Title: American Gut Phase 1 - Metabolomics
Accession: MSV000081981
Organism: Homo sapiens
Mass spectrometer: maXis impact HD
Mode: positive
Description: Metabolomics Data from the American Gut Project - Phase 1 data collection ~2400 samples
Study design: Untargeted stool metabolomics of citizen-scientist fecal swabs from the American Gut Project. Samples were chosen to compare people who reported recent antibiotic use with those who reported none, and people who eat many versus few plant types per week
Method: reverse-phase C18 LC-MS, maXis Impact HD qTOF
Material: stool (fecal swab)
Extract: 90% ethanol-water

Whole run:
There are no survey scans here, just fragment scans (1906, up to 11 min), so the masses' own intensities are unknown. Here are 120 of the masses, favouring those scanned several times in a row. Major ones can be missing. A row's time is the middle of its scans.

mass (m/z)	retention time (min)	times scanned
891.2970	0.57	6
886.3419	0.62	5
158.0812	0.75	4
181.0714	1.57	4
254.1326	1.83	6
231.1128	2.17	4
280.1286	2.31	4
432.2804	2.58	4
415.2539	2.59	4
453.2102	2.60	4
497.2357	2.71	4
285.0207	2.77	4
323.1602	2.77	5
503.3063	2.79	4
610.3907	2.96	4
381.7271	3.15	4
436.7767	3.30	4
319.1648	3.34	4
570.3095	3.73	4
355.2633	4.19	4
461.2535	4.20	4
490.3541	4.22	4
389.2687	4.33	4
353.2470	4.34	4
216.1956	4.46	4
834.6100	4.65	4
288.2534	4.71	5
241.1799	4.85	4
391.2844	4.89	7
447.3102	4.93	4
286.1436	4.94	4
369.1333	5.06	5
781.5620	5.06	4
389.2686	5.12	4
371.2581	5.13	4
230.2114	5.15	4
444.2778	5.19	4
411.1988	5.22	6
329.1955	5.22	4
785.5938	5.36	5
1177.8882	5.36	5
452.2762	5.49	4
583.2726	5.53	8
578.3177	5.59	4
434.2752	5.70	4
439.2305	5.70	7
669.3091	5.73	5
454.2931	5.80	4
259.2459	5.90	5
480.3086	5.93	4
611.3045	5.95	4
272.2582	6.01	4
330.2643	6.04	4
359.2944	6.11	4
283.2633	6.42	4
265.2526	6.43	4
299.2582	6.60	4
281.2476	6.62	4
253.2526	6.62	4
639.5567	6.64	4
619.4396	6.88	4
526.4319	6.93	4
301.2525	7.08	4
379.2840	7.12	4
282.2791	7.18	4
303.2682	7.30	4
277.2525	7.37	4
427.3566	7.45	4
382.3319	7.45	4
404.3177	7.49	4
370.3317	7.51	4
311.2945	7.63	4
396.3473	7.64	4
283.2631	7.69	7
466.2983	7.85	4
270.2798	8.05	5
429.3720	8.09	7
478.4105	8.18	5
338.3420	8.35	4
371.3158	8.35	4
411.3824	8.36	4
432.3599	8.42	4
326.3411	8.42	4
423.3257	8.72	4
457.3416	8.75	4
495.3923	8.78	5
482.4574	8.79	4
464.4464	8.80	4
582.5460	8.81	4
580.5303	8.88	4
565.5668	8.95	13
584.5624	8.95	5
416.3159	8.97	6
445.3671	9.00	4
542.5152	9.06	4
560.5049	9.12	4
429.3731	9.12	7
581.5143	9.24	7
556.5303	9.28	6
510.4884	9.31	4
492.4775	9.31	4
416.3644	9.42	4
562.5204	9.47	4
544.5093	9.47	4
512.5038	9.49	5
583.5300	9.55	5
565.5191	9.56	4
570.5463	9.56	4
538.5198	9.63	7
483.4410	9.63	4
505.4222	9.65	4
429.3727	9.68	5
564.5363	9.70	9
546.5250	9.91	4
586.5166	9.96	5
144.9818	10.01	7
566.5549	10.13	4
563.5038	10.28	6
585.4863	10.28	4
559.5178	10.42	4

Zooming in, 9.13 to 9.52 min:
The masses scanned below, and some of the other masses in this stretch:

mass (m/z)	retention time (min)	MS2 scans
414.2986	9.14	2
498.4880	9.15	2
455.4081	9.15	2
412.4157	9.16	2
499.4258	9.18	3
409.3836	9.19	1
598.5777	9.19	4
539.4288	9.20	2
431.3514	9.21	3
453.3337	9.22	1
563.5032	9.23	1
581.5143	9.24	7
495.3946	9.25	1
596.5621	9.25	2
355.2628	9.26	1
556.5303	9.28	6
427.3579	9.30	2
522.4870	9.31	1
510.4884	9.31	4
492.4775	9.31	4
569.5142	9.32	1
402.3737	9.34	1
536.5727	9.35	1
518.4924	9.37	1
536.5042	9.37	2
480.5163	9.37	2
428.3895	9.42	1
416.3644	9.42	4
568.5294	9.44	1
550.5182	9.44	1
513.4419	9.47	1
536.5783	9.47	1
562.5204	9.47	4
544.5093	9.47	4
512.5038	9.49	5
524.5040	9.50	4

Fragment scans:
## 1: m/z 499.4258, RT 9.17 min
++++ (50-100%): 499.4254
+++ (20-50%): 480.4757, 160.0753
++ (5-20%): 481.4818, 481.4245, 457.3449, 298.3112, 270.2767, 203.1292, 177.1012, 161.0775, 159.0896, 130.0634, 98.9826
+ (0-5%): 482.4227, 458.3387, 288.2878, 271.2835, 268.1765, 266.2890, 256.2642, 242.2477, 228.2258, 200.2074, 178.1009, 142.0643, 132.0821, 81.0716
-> Ion formula C32H55N2O2+; adduct and structure open.

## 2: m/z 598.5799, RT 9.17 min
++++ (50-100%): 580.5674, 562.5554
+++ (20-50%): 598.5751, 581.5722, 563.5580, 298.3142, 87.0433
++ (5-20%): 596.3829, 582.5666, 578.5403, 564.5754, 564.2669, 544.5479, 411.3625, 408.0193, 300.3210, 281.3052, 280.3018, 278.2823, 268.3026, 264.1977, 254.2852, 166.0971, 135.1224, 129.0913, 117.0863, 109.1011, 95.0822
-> Losses from the precursor: H2O to 580.5674, 3 H2O to 544.5479. Fragments with one fitting formula: 166.0971 C8H12N3O+, 129.0913 C7H13O2+, 109.1011 C8H13+, 87.0433 C4H7O2+.

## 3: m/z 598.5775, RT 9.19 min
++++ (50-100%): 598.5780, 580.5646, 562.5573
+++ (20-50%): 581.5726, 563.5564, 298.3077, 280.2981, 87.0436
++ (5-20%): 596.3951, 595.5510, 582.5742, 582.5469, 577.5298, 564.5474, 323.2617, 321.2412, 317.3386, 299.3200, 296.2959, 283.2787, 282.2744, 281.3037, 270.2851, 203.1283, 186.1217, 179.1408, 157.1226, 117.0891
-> Ion formula C37H76NO4+; adduct and structure open.

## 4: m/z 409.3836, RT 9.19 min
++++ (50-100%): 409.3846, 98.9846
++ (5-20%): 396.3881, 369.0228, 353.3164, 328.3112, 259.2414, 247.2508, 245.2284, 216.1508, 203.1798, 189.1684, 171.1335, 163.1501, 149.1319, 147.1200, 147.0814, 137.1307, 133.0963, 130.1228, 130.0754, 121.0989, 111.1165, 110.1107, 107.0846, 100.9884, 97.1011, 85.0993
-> Ion formula C30H49+; adduct and structure open. A better scan would help confirm this.

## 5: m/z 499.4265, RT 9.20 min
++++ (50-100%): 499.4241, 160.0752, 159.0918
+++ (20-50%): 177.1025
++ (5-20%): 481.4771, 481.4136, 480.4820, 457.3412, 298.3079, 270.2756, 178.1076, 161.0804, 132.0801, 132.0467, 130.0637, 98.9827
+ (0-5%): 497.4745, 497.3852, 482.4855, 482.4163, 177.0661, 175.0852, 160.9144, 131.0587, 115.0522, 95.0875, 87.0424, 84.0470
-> [M+H]+ of C32H54N2O2; a weak lead is N-behenoyl-5-hydroxytryptamide, CCCCCCCCCCCCCCCCCCCCCC(=O)NCCc1c[nH]c2ccc(O)cc12 or something close to it. Likely class: Indoles and derivatives. A better scan would help confirm this.
Peak formulas, by exact mass: 499.4241: C32H55N2O2+ precursor | 481.4136: C32H53N2O+ (H2O lost) | 177.1025: C10H13N2O+ | 160.0752: C10H10NO+ | 159.0918: C10H11N2+ | 132.0801: C9H10N+
Chance of each structure for C32H54N2O2 [M+H]+: N-behenoyl-5-hydroxytryptamide, CCCCCCCCCCCCCCCCCCCCCC(=O)NCCc1c[nH]c2ccc(O)cc12 39% | other 61%

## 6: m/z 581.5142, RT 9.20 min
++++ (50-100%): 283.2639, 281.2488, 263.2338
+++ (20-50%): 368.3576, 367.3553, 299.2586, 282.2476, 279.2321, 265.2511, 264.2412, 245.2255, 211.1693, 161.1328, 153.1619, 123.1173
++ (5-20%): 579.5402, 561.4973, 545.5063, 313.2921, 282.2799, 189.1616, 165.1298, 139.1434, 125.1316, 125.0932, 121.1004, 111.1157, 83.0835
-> Tentative composition C36H69O5+.

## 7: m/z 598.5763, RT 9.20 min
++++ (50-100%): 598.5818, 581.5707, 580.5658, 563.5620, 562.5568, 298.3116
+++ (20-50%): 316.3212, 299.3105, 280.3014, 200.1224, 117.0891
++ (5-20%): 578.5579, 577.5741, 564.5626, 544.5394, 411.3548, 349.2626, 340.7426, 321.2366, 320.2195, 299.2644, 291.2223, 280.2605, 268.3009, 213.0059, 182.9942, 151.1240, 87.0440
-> Losses from the precursor: H2O to 580.5658. Fragments with one fitting formula: 87.0440 C4H7O2+.

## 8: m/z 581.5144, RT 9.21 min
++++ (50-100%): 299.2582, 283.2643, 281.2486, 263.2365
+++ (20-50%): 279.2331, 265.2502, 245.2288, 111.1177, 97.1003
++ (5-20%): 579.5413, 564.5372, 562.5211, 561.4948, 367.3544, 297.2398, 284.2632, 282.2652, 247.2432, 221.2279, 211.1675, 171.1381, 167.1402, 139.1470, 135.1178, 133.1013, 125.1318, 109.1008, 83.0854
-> Ion formula C36H69O5+; adduct and structure open. A better scan would help confirm this.

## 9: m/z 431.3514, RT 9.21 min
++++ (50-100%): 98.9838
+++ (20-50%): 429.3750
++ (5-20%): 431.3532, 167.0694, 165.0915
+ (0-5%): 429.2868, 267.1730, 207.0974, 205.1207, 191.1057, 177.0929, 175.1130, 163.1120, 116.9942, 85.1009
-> Tentative composition C28H47O3+. A better scan would help confirm this. Some main peaks are unassigned, so the spectrum may be mixed.

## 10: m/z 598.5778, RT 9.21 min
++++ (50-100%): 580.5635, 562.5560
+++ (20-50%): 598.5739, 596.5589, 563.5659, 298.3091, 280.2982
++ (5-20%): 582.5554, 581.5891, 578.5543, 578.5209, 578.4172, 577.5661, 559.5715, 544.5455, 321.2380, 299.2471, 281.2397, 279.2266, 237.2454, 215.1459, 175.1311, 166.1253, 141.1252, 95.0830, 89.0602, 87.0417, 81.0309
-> Tentative composition C37H76NO4+.

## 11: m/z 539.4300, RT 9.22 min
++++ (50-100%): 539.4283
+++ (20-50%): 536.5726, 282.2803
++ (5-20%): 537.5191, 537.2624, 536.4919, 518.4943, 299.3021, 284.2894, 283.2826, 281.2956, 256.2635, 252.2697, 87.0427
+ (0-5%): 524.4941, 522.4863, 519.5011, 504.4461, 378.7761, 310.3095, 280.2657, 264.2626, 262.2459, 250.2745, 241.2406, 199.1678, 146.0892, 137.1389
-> Tentative composition C32H59O6+. The call may need more than this one scan.

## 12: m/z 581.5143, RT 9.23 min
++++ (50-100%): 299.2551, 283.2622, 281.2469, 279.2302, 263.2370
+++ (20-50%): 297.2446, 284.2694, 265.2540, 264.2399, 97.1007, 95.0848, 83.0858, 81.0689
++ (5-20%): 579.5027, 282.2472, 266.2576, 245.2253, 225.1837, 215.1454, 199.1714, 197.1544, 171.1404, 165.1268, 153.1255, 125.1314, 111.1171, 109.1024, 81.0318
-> [M+H]+ of C36H68O5; a weak lead is 12-[(Z,12R)-12-hydroxyoctadec-9-enoyl]oxyoctadecanoic acid, CCCCCCC(O)CC=CCCCCCCCC(=O)OC(CCCCCC)CCCCCCCCCCC(=O)O or something close to it. Likely class: Fatty Acyls.
Peak formulas, by exact mass: 283.2622: C18H35O2+ | 281.2469: C18H33O2+ | 263.2370: C18H31O+ | 245.2253: C18H29+ | 225.1837: C14H25O2+ | 165.1268: C11H17O+ | 125.1314: C9H17+ | 111.1171: C8H15+ | 97.1007: C7H13+ | 95.0848: C7H11+ | 83.0858: C6H11+ | 81.0689: C6H9+
Chance of each structure for C36H68O5 [M+H]+: 12-[(Z,12R)-12-hydroxyoctadec-9-enoyl]oxyoctadecanoic acid, CCCCCCC(O)CC=CCCCCCCCC(=O)OC(CCCCCC)CCCCCCCCCCC(=O)O 23% | other 77%

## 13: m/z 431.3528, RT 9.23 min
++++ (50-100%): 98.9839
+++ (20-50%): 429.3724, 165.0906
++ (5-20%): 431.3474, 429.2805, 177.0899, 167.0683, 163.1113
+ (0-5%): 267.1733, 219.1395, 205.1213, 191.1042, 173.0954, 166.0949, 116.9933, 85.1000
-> Tentative composition C28H47O3+. A better scan would help confirm this. Some main peaks are unassigned, so the spectrum may be mixed.

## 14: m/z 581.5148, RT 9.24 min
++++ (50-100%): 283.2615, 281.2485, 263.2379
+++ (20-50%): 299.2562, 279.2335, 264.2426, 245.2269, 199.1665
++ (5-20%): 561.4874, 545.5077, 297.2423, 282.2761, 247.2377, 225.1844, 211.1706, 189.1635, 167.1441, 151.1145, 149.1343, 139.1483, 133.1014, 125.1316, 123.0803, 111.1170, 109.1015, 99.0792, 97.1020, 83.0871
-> Ion formula C36H69O5+; adduct and structure open. A better scan would help confirm this.

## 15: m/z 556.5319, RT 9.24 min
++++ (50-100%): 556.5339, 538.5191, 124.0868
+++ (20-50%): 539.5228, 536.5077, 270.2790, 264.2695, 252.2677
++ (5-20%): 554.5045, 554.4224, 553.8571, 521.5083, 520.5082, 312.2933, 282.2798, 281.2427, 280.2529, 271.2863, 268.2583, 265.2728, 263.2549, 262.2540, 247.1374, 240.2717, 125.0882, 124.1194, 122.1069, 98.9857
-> Losses from the precursor: H2O to 538.5191. Fragments with one fitting formula: 124.0868 C6H10N3+.

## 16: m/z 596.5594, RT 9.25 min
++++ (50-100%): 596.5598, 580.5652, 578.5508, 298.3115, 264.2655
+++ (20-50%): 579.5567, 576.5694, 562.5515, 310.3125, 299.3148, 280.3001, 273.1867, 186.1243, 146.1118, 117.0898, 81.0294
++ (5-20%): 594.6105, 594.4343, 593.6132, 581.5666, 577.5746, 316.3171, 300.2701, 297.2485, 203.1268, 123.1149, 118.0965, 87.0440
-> Ion formula C37H74NO4+; adduct and structure open. A better scan would help confirm this.

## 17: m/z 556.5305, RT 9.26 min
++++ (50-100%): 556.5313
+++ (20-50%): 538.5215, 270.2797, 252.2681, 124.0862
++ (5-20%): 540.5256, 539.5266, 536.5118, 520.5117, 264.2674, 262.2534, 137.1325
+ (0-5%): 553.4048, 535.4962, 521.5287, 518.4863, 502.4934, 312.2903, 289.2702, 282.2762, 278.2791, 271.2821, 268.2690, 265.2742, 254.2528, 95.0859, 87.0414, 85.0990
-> Ion formula C34H70NO4+; adduct and structure open. A better scan would help confirm this.

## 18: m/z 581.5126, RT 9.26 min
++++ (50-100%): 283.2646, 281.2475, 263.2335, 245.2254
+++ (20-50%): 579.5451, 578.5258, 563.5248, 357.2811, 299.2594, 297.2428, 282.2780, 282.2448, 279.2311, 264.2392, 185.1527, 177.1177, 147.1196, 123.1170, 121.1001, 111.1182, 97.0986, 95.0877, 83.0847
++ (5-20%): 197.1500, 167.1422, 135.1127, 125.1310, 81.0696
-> Tentative composition C36H69O5+.

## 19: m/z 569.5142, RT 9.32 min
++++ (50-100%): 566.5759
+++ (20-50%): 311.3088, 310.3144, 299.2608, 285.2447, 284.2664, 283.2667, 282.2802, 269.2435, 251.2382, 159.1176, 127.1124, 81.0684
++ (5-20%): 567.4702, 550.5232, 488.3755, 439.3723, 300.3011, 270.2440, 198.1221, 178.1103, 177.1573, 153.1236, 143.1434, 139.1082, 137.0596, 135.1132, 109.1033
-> Ion formula C35H69O5+; adduct and structure open. A better scan would help confirm this. Some main peaks are unassigned, so the spectrum may be mixed.

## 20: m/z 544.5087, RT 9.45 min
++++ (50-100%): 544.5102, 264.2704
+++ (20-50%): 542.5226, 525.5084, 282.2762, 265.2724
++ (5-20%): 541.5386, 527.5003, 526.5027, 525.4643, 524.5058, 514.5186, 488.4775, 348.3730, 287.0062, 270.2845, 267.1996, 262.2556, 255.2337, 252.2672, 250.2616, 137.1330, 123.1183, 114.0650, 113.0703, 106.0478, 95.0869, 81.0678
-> Tentative composition C36H66NO2+.

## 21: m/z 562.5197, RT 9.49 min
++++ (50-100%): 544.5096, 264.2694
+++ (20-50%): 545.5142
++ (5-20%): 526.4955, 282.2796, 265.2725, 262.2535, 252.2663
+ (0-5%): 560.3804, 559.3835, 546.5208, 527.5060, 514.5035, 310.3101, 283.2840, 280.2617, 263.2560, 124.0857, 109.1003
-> Cer 18:1;O2/18:2, C36H67NO3, [M+H]+; ceramide by its class-specific fragments. Double-bond positions are not determined.
Peak formulas, by exact mass: 544.5096: C36H66NO2+ (H2O lost) | 526.4955: C36H64NO+ (2 H2O lost) | 282.2796: C18H36NO+ | 262.2535: C18H32N+

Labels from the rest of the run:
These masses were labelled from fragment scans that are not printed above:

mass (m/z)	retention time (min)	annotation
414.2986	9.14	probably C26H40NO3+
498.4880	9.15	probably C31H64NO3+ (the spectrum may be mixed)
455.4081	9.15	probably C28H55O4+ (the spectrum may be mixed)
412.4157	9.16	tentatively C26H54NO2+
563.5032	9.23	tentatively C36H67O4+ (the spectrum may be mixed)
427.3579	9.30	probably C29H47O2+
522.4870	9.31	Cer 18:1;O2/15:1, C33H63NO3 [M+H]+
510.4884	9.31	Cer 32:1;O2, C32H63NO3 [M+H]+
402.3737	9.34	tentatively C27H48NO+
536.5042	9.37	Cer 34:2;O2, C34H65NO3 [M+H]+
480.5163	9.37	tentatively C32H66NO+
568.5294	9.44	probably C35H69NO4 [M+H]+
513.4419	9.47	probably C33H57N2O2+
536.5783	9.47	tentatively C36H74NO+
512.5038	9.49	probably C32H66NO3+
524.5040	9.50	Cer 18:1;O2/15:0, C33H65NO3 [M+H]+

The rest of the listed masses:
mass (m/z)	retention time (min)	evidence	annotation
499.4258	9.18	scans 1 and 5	tentatively N-behenoyl-5-hydroxytryptamide or an isomer, C32H54N2O2 [M+H]+
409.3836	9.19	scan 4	probably C30H49+
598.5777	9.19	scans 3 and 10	probably C37H76NO4+
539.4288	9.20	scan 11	tentatively C32H59O6+
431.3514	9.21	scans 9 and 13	tentatively C28H47O3+ (the spectrum may be mixed)
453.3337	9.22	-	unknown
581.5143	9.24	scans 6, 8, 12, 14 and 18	tentatively 12-[(Z,12R)-12-hydroxyoctadec-9-enoyl]oxyoctadecanoic acid or an isomer, C36H68O5 [M+H]+
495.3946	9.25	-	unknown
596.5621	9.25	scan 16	probably C37H74NO4+
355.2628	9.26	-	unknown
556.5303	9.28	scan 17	probably C34H70NO4+
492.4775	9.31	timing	probably [M+H-H2O]+ of the molecule that gives 510.4884 (Cer 32:1;O2)
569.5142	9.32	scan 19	probably C35H69O5+ (the spectrum may be mixed)
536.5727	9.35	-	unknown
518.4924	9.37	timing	probably [M+H-H2O]+ of the molecule that gives 536.5042 (Cer 34:2;O2)
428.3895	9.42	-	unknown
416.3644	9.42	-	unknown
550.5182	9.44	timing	probably [M+H-H2O]+ of the molecule that gives 568.5294 (C35H69NO4)
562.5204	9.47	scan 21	Cer 18:1;O2/18:2, C36H67NO3 [M+H]+
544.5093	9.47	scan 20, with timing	probably [M+H-H2O]+ of the molecule that gives 562.5204 (Cer 18:1;O2/18:2)

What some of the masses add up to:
- At 9.31 min, 2 masses probably come from one molecule, Cer 32:1;O2 (C32H63NO3): 510.4884 [M+H]+ and 492.4775 [M+H-H2O]+.
- At 9.37 min, 2 masses probably come from one molecule, Cer 34:2;O2 (C34H65NO3): 536.5042 [M+H]+ and 518.4924 [M+H-H2O]+.
- At 9.44 min, 2 masses probably come from one molecule, C35H69NO4: 568.5294 [M+H]+ and 550.5182 [M+H-H2O]+.
- At 9.47 min, 2 masses probably come from one molecule, Cer 18:1;O2/18:2 (C36H67NO3): 562.5204 [M+H]+ and 544.5093 [M+H-H2O]+.